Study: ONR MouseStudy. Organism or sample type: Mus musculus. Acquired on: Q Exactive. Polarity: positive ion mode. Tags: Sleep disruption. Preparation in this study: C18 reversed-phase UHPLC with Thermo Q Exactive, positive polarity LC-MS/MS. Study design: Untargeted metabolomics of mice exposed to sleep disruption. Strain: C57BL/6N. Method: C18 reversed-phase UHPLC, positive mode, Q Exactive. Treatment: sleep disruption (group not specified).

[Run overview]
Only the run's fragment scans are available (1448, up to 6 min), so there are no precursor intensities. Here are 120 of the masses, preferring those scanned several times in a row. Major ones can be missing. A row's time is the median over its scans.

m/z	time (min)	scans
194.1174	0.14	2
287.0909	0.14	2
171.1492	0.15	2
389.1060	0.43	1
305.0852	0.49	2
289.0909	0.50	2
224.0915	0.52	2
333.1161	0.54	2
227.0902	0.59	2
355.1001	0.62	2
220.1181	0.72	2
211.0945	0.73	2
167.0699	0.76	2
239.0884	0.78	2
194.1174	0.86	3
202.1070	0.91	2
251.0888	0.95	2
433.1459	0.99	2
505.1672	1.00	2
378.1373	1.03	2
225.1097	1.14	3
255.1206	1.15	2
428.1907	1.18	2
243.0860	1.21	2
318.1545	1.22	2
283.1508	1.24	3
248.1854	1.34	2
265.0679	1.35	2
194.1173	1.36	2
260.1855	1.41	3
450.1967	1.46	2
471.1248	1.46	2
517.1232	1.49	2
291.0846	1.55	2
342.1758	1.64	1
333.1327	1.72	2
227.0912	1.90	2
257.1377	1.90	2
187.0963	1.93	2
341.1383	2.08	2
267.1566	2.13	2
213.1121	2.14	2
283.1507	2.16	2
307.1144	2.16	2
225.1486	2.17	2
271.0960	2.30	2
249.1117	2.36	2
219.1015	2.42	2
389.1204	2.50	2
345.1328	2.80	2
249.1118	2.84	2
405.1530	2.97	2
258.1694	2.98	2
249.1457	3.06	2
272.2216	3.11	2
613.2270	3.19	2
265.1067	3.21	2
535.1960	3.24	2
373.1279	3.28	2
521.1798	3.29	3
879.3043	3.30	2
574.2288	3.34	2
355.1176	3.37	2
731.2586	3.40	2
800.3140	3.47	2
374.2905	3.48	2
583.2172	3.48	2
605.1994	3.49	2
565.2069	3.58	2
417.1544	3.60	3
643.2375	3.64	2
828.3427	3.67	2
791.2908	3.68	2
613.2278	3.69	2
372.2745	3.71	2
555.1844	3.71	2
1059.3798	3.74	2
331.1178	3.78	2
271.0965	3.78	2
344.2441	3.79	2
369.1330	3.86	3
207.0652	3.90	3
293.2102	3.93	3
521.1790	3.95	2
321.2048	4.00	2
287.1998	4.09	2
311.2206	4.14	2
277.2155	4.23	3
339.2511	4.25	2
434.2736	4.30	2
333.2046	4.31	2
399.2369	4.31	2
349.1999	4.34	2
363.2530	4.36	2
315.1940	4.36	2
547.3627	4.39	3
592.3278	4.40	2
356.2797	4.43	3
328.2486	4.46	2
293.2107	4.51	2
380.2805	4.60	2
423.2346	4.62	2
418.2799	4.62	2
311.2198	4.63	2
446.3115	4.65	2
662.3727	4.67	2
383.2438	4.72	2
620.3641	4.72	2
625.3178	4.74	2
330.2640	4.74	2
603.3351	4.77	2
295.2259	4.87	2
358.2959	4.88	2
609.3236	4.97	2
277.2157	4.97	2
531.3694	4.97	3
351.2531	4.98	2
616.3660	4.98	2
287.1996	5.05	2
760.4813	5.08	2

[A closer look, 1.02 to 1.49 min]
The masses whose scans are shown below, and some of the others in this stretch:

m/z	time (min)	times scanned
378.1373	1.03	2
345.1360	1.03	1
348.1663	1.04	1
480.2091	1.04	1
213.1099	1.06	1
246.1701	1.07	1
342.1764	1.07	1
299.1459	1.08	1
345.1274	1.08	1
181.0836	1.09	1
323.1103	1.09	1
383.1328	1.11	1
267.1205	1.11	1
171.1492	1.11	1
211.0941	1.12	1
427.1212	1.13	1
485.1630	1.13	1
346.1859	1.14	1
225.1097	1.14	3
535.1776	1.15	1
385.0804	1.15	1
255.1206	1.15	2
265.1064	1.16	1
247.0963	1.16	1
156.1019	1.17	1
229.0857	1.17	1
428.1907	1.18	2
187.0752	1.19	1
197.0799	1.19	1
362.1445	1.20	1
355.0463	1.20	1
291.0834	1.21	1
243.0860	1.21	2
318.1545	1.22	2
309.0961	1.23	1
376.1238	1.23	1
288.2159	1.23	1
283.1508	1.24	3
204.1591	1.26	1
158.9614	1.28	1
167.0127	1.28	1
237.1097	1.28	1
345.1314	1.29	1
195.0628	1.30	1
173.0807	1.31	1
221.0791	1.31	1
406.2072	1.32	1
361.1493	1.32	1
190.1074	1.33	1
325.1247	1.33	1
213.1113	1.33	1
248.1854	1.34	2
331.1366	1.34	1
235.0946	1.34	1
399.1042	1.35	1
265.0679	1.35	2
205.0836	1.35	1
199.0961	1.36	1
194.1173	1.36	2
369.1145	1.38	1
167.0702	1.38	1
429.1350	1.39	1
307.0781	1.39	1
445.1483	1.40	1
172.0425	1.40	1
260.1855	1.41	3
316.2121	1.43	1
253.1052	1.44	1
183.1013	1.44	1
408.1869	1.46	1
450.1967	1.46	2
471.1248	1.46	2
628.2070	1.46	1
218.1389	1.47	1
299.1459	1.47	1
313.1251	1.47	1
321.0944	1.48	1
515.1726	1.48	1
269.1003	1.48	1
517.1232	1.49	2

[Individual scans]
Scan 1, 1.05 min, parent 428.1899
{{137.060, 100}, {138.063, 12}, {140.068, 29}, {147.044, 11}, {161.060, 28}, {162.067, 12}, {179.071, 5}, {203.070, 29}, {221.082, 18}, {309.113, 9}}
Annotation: Ion C20H30NO9+, likely [M+NH4]+ of C20H26O9; structure open.
Peak formulas, by exact mass: 147.044 C9H7O2+ | 161.060 C10H9O2+ | 162.067 C10H10O2+• | 179.071 C10H11O3+ | 203.070 C12H11O3+ | 221.082 C12H13O4+ | 309.113 C19H17O4+
Candidates for C20H26O9 [M+NH4]+, with the chance of each: COc1cc(C(O)C(CO)Oc2ccc(C(O)C(O)CO)cc2OC)ccc1O 0.49 | other 0.51

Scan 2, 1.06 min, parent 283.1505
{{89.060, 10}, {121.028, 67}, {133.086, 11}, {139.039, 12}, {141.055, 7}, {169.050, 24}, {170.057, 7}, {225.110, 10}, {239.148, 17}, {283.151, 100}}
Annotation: Small ions: 89.060 C4H9O2+. No confident formula. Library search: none.

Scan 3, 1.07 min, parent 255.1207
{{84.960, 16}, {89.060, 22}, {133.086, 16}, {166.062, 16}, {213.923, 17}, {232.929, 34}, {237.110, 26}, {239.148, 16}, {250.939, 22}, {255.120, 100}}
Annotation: Likely inorganic or metal-containing ion. This scan alone may not settle the call.

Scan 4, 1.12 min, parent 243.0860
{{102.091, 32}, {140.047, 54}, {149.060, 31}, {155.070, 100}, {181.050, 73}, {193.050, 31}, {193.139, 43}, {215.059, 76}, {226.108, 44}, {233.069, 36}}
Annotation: Ion C11H15O6+, likely [M+H]+ of C11H14O6; structure open.
Peak formulas, by exact mass: 140.047 C7H8O3+• | 149.060 C9H9O2+ | 155.070 C8H11O3+ | 181.050 C9H9O4+ | 193.050 C10H9O4+
Candidates for C11H14O6 [M+H]+, with the chance of each: 2,3-dihydroxy-1-(4-hydroxy-3,5-dimethoxyphenyl)propan-1-one, COc1cc(C(=O)C(O)CO)cc(OC)c1O 0.48 | methyl 2-hydroxy-2-(4-hydroxy-3,5-dimethoxyphenyl)acetate, COC(=O)C(O)c1cc(OC)c(O)c(OC)c1 0.04 | other 0.48

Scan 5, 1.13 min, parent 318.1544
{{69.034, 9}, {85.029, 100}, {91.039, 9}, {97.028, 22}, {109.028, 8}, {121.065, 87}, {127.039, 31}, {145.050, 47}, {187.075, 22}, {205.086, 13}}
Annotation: [M+NH4]+, C14H20O7, OCC1OC(OCCc2ccc(O)cc2)C(O)C(O)C1O, Salidroside [level 2] The spectrum does not separate it from 2-[4-(2-hydroxyethyl)phenoxy]-6-(hydroxymethyl)oxane-3,4,5-triol (OCCc1ccc(OC2OC(CO)C(O)C(O)C2O)cc1).
Peak formulas, by exact mass: 69.034 C4H5O+ | 85.029 C4H5O2+ | 91.039 C3H7O3+ | 97.028 C5H5O2+ | 109.028 C6H5O2+ | 121.065 C8H9O+ | 127.039 C6H7O3+ | 145.050 C6H9O4+ | 187.075 C12H11O2+ | 205.086 C12H13O3+

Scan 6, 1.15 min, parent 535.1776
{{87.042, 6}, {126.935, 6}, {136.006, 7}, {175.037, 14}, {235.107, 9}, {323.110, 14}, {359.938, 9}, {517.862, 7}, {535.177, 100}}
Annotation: Tentative composition C24H32NaO12+. This scan alone may not settle the call.

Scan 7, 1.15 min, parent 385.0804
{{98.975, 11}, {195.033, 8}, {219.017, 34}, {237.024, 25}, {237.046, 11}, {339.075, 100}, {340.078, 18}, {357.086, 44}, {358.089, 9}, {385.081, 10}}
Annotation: Mass differences fit CO to 357.086, CH2O2 to 339.075. Ranked ion formulas (unconfirmed): C14H17N4O7S+, score 0.41. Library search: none.

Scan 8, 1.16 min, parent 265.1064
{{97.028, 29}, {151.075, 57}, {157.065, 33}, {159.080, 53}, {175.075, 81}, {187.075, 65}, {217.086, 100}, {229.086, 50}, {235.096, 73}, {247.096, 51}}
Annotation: Comes out with scan 5, and the two masses fit one molecule, C14H20O7, as [M+NH4]+ there and [M+H-2H2O]+ here. So this ion is probably C14H17O5+.
Peak formulas, by exact mass: 97.028 C5H5O2+ | 151.075 C9H11O2+ | 157.065 C11H9O+ | 159.080 C11H11O+ | 175.075 C11H11O2+ | 187.075 C12H11O2+ | 217.086 C13H13O3+ | 229.086 C14H13O3+ | 235.096 C13H15O4+ | 247.096 C14H15O4+

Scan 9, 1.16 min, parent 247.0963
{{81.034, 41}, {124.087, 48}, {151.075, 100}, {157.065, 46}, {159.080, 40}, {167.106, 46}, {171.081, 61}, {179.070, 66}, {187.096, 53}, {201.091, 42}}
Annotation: Ion formula C14H15O4+; adduct and structure open.
Peak formulas, by exact mass: 81.034 C5H5O+ | 151.075 C9H11O2+ | 157.065 C11H9O+ | 159.080 C11H11O+ | 171.081 C12H11O+ | 179.070 C10H11O3+ | 201.091 C13H13O2+

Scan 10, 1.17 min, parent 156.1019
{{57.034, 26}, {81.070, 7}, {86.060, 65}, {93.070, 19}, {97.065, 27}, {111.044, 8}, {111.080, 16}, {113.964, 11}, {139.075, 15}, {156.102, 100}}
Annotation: Ion formula C8H14NO2+; adduct and structure open.
Peak formulas, by exact mass: 57.034 C3H5O+ | 81.070 C6H9+ | 86.060 C4H8NO+ | 93.070 C7H9+ | 97.065 C6H9O+ | 111.044 C6H7O2+ | 111.080 C7H11O+ | 139.075 C8H11O2+ | 156.102 precursor

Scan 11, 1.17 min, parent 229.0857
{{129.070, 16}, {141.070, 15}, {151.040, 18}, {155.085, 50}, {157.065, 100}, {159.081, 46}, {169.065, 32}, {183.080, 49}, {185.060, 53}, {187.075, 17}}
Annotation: Ion formula C14H13O3+; adduct and structure open.
Peak formulas, by exact mass: 129.070 C10H9+ | 141.070 C11H9+ | 151.040 C8H7O3+ | 155.085 C12H11+ | 157.065 C11H9O+ | 159.081 C11H11O+ | 169.065 C12H9O+ | 183.080 C13H11O+ | 185.060 C12H9O2+ | 187.075 C12H11O2+

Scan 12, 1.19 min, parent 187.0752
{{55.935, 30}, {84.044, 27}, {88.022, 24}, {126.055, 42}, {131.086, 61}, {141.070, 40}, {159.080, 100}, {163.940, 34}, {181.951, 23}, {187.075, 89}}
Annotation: Ion formula C12H11O2+; adduct and structure open.

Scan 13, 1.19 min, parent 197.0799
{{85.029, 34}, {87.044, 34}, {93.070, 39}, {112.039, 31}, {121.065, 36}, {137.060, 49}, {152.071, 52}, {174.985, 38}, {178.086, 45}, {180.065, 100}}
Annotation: Tentative composition C10H13O4+.
Peak formulas, by exact mass: 85.029 C4H5O2+ | 87.044 C4H7O2+ | 93.070 C7H9+ | 121.065 C8H9O+

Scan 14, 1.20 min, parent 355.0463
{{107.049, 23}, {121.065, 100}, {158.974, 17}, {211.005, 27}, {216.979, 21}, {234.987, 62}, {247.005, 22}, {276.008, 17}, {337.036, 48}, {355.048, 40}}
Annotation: Mass differences fit H2O to 337.036. No confident formula. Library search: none.

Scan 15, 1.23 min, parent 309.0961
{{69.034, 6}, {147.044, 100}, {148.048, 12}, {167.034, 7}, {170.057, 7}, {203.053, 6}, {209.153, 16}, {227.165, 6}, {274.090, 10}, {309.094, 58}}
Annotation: Tentative composition C13H18NaO7+. This scan alone may not settle the call.
Peak formulas, by exact mass: 69.034 C4H5O+ | 147.044 C9H7O2+ | 167.034 C8H7O4+ | 203.053 C6H12NaO6+ | 309.094 precursor

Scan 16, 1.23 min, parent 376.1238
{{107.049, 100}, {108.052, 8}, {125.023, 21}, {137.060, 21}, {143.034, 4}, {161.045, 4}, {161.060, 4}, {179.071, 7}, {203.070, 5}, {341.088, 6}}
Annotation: Ion C15H22NO10+, likely [M+NH4]+ of C15H18O10; structure open.
Peak formulas, by exact mass: 107.049 C7H7O+ | 125.023 C6H5O3+ | 143.034 C6H7O4+ | 161.045 C6H9O5+ | 179.071 C10H11O3+ | 203.070 C12H11O3+ | 341.088 C15H17O9+

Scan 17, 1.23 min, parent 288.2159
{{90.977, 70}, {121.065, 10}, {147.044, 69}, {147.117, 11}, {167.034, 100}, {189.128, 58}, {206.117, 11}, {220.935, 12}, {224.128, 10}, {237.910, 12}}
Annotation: No confident formula. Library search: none.

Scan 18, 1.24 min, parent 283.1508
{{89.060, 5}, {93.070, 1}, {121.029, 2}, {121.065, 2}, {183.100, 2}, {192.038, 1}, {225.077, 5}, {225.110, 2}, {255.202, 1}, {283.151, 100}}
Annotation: Small ions: 93.070 C7H9+, 89.060 C4H9O2+. Commonly read as 89.060 (polyethylene glycol unit), though other structures fit. No confident formula. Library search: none.

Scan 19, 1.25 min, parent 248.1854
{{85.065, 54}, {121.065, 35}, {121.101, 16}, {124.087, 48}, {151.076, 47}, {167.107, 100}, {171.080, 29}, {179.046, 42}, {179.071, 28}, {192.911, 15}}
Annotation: Tentative composition C12H26NO4+.
Peak formulas, by exact mass: 85.065 C5H9O+ | 121.065 C8H9O+ | 121.101 C9H13+ | 167.107 C10H15O2+

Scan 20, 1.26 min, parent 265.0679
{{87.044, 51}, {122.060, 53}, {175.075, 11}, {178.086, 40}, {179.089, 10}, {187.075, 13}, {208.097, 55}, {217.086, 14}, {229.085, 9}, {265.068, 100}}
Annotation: Tentative composition C11H14NaO6+. Another ion of the same compound would help confirm this.

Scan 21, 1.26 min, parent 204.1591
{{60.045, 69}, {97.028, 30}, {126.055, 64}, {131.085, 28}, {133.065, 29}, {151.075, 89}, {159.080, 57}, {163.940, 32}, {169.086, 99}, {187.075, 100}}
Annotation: Tentative composition C10H22NO3+. Much of the strong signal is not assigned to this ion.

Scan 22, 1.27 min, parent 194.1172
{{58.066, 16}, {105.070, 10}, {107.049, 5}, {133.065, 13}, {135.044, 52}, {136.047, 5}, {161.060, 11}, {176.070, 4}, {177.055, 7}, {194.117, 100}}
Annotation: Ion C11H16NO2+, likely [M+H]+ of C11H15NO2; structure open.
Peak formulas, by exact mass: 58.066 C3H8N+ | 105.070 C8H9+ | 107.049 C7H7O+ | 133.065 C9H9O+ | 135.044 C8H7O2+ | 194.117 precursor
Candidates for C11H15NO2 [M+H]+, with the chance of each: 3,4-Methylenedioxy-N-methylamphetamine (MDMA), CNC(C)Cc1ccc2c(c1)OCO2 0.05 | 3-amino-7-propan-2-yl-2,3-dihydro-1-benzofuran-4-ol, CC(C)c1ccc(O)c2c1OCC2N 0.03 | 3-amino-5-propan-2-yl-2,3-dihydro-1-benzofuran-4-ol, CC(C)c1ccc2c(c1O)C(N)CO2 0.03 | other 0.89

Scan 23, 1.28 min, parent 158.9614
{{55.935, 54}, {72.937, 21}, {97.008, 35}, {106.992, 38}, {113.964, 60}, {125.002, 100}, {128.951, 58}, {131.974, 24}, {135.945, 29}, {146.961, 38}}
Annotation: Likely salt cluster ion.

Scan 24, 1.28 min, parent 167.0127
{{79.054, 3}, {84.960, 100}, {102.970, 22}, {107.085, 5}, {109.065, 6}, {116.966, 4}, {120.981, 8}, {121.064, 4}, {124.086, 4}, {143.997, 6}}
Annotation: Likely inorganic or metal-containing ion.

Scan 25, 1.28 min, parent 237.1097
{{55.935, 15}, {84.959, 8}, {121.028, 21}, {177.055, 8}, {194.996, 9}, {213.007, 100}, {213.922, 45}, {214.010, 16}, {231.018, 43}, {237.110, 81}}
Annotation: No confident formula. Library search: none.

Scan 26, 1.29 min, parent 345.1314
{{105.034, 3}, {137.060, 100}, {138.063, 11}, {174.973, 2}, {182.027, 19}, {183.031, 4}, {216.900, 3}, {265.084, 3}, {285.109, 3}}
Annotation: Ion C19H21O6+, likely [M+H]+ of C19H20O6; structure open. This scan alone may not settle the call.

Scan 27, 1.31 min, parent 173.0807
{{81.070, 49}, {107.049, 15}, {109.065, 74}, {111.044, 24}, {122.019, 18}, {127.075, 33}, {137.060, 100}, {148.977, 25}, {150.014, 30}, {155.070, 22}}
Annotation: Ion C8H13O4+, likely [M+H]+ of C8H12O4; structure open.
Peak formulas, by exact mass: 81.070 C6H9+ | 107.049 C7H7O+ | 109.065 C7H9O+ | 111.044 C6H7O2+ | 127.075 C7H11O2+ | 155.070 C8H11O3+

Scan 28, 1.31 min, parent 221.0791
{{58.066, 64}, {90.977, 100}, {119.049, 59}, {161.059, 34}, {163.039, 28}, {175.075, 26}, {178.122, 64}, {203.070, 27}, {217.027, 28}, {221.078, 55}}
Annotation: Tentative composition C10H14NaO4+. Another ion of the same compound would help confirm this.

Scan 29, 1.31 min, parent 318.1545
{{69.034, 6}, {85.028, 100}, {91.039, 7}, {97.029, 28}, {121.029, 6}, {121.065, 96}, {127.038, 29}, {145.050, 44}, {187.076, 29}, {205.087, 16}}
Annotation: Level 2: Salidroside | C14H20O7 | [M+NH4]+ | OCC1OC(OCCc2ccc(O)cc2)C(O)C(O)C1O The spectrum does not separate it from 2-[4-(2-hydroxyethyl)phenoxy]-6-(hydroxymethyl)oxane-3,4,5-triol (OCCc1ccc(OC2OC(CO)C(O)C(O)C2O)cc1).
Peak formulas, by exact mass: 69.034 C4H5O+ | 85.028 C4H5O2+ | 91.039 C3H7O3+ | 97.029 C5H5O2+ | 121.065 C8H9O+ | 127.038 C6H7O3+ | 145.050 C6H9O4+ | 187.076 C12H11O2+ | 205.087 C12H13O3+

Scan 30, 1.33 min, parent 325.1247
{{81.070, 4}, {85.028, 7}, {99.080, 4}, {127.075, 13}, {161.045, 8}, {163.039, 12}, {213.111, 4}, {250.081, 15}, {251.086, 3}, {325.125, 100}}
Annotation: Tentative composition C14H22NaO7+.
Peak formulas, by exact mass: 81.070 C6H9+ | 85.028 C4H5O2+ | 99.080 C6H11O+ | 127.075 C7H11O2+ | 161.045 C6H9O5+ | 163.039 C9H7O3+ | 213.111 C11H17O4+ | 250.081 C11H15NaO5+• | 325.125 precursor

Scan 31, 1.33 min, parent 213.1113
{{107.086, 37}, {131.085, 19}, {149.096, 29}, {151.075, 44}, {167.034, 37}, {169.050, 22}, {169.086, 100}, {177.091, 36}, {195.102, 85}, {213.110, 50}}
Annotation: Ion formula C11H17O4+; adduct and structure open.
Peak formulas, by exact mass: 107.086 C8H11+ | 131.085 C10H11+ | 149.096 C10H13O+ | 151.075 C9H11O2+ | 169.050 C8H9O4+ | 169.086 C9H13O3+ | 177.091 C11H13O2+ | 195.102 C11H15O3+ | 213.110 precursor

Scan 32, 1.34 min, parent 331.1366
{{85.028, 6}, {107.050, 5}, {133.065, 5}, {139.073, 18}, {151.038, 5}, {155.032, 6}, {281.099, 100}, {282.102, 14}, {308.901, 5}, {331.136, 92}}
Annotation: Small ions: 107.050 C7H7O+, 85.028 C4H5O2+. Ranked ion formulas (unconfirmed): C13H24NaO8+, score 0.40. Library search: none.

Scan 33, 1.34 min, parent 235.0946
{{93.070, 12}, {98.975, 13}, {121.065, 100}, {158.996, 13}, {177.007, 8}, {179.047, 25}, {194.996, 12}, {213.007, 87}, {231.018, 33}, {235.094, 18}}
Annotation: Tentative composition C11H16NaO4+. Another ion of the same compound would help confirm this.

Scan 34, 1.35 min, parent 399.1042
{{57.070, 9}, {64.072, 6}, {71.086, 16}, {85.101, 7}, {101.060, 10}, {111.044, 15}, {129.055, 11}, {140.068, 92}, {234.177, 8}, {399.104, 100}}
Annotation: Small ions: 129.055 C6H9O3+, 85.101 C6H13+, 71.086 C5H11+, 57.070 C4H9+. No confident formula. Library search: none.

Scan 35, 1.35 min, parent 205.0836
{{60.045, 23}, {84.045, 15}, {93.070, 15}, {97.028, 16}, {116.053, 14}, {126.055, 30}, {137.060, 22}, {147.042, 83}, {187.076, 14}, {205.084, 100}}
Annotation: Tentative composition C10H14NaO3+.
Peak formulas, by exact mass: 93.070 C7H9+ | 97.028 C5H5O2+ | 147.042 C7H8NaO2+ | 205.084 precursor

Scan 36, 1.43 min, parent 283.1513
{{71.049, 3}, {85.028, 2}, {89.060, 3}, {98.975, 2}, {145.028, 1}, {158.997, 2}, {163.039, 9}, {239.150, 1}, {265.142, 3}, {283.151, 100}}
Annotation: Tentative composition C13H24NaO5+. This spectrum alone may not be enough to confirm it.

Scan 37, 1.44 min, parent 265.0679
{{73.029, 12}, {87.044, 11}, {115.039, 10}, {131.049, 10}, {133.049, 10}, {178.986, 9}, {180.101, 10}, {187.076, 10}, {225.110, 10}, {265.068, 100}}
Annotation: Tentative composition C11H14NaO6+.
Peak formulas, by exact mass: 73.029 C3H5O2+ | 87.044 C4H7O2+ | 115.039 C5H7O3+ | 131.049 C9H7O+ | 133.049 C5H9O4+ | 265.068 precursor

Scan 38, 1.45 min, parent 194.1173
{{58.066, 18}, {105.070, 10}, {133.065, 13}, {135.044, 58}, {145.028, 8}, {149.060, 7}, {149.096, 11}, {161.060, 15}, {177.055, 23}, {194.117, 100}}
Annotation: Ion C11H16NO2+, likely [M+H]+ of C11H15NO2; structure open.
Peak formulas, by exact mass: 58.066 C3H8N+ | 105.070 C8H9+ | 133.065 C9H9O+ | 135.044 C8H7O2+ | 149.060 C9H9O2+ | 149.096 C10H13O+ | 194.117 precursor

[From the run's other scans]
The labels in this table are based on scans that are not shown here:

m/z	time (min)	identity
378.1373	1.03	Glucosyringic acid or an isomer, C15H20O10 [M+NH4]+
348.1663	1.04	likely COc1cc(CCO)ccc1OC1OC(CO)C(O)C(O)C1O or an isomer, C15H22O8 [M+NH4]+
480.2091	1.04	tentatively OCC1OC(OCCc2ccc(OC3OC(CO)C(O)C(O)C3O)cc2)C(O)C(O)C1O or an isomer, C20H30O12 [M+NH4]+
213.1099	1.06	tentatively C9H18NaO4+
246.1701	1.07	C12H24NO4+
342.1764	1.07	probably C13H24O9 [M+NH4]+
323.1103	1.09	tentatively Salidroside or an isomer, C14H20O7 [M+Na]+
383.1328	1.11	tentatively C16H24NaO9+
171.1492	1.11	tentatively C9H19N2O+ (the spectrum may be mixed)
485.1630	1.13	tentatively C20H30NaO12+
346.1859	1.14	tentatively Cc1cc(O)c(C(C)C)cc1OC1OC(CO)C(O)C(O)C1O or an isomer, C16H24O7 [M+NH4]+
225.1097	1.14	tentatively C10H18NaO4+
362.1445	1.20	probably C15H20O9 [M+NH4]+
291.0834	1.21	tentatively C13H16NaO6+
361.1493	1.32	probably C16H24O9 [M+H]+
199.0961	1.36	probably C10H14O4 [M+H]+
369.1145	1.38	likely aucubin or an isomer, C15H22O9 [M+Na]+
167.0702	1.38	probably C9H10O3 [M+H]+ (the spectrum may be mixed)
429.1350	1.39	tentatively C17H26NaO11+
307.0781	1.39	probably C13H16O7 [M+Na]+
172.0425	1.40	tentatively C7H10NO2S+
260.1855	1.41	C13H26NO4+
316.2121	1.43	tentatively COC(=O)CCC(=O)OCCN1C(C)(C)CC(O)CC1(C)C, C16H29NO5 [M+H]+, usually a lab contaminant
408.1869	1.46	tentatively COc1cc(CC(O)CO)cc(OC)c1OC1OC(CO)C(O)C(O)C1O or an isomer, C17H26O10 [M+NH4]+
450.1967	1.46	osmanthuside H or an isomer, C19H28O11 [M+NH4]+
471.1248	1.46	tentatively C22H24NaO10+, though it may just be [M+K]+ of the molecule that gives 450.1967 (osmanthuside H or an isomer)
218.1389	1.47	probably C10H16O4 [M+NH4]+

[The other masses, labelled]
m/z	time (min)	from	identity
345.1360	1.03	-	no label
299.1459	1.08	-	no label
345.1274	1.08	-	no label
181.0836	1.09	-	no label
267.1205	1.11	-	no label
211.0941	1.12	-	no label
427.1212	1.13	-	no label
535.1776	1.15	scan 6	tentatively C24H32NaO12+
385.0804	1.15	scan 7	no label
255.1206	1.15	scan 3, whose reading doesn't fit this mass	no label
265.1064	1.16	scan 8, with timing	probably [M+H-2H2O]+ of the molecule that gives 318.1545 (putatively Salidroside or an isomer)
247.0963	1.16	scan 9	C14H15O4+
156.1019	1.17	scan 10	C8H14NO2+
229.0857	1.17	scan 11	C14H13O3+
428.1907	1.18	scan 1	probably C20H26O9 [M+NH4]+
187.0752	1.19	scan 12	probably C12H11O2+
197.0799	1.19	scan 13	tentatively C10H13O4+
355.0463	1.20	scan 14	no label
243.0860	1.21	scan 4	probably C11H14O6 [M+H]+
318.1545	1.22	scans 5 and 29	putatively Salidroside or an isomer, C14H20O7 [M+NH4]+
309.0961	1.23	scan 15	tentatively C13H18NaO7+
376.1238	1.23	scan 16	probably C15H18O10 [M+NH4]+
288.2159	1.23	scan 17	no label
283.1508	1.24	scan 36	tentatively C13H24NaO5+
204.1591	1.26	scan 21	tentatively C10H22NO3+ (the spectrum may be mixed)
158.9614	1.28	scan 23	probably a salt cluster ion
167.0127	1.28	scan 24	probably an inorganic or metal-containing ion
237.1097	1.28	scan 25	no label
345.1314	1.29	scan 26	probably C19H20O6 [M+H]+
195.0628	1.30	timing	probably [M+Na]+ of the molecule that gives 173.0807 (C8H12O4)
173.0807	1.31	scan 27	probably C8H12O4 [M+H]+
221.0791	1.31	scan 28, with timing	probably [M+Na]+ of the molecule that gives 199.0961 (C10H14O4)
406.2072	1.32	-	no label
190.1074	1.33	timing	probably [M+NH4]+ of the molecule that gives 173.0807 (C8H12O4)
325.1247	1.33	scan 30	tentatively C14H22NaO7+
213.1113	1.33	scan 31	C11H17O4+
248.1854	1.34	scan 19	tentatively C12H26NO4+
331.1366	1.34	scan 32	no label
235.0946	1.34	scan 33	tentatively C11H16NaO4+
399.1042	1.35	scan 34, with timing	probably [M+K]+ of the molecule that gives 361.1493 (C16H24O9)
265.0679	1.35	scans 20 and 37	tentatively C11H14NaO6+
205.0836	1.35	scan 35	tentatively C10H14NaO3+
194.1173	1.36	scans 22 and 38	probably C11H15NO2 [M+H]+
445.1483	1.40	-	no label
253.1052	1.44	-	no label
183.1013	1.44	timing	probably [M+H-H2O]+ of the molecule that gives 218.1389 (C10H16O4)
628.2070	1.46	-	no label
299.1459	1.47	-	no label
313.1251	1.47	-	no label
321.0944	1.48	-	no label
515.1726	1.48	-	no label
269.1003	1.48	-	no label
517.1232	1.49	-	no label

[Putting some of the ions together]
- At 1.22 min, 2 masses probably come from one molecule, putatively Salidroside or an isomer (C14H20O7): 318.1545 [M+NH4]+ and 265.1064 [M+H-2H2O]+.
- At 1.31 min, 3 masses probably come from one molecule, C8H12O4: 173.0807 [M+H]+, 195.0628 [M+Na]+ and 190.1074 [M+NH4]+.
- At 1.32 min, 2 masses probably come from one molecule, C16H24O9: 361.1493 [M+H]+ and 399.1042 [M+K]+.
- At 1.36 min, 2 masses probably come from one molecule, C10H14O4: 199.0961 [M+H]+ and 221.0791 [M+Na]+.
- At 1.47 min, 2 masses probably come from one molecule, C10H16O4: 218.1389 [M+NH4]+ and 183.1013 [M+H-H2O]+.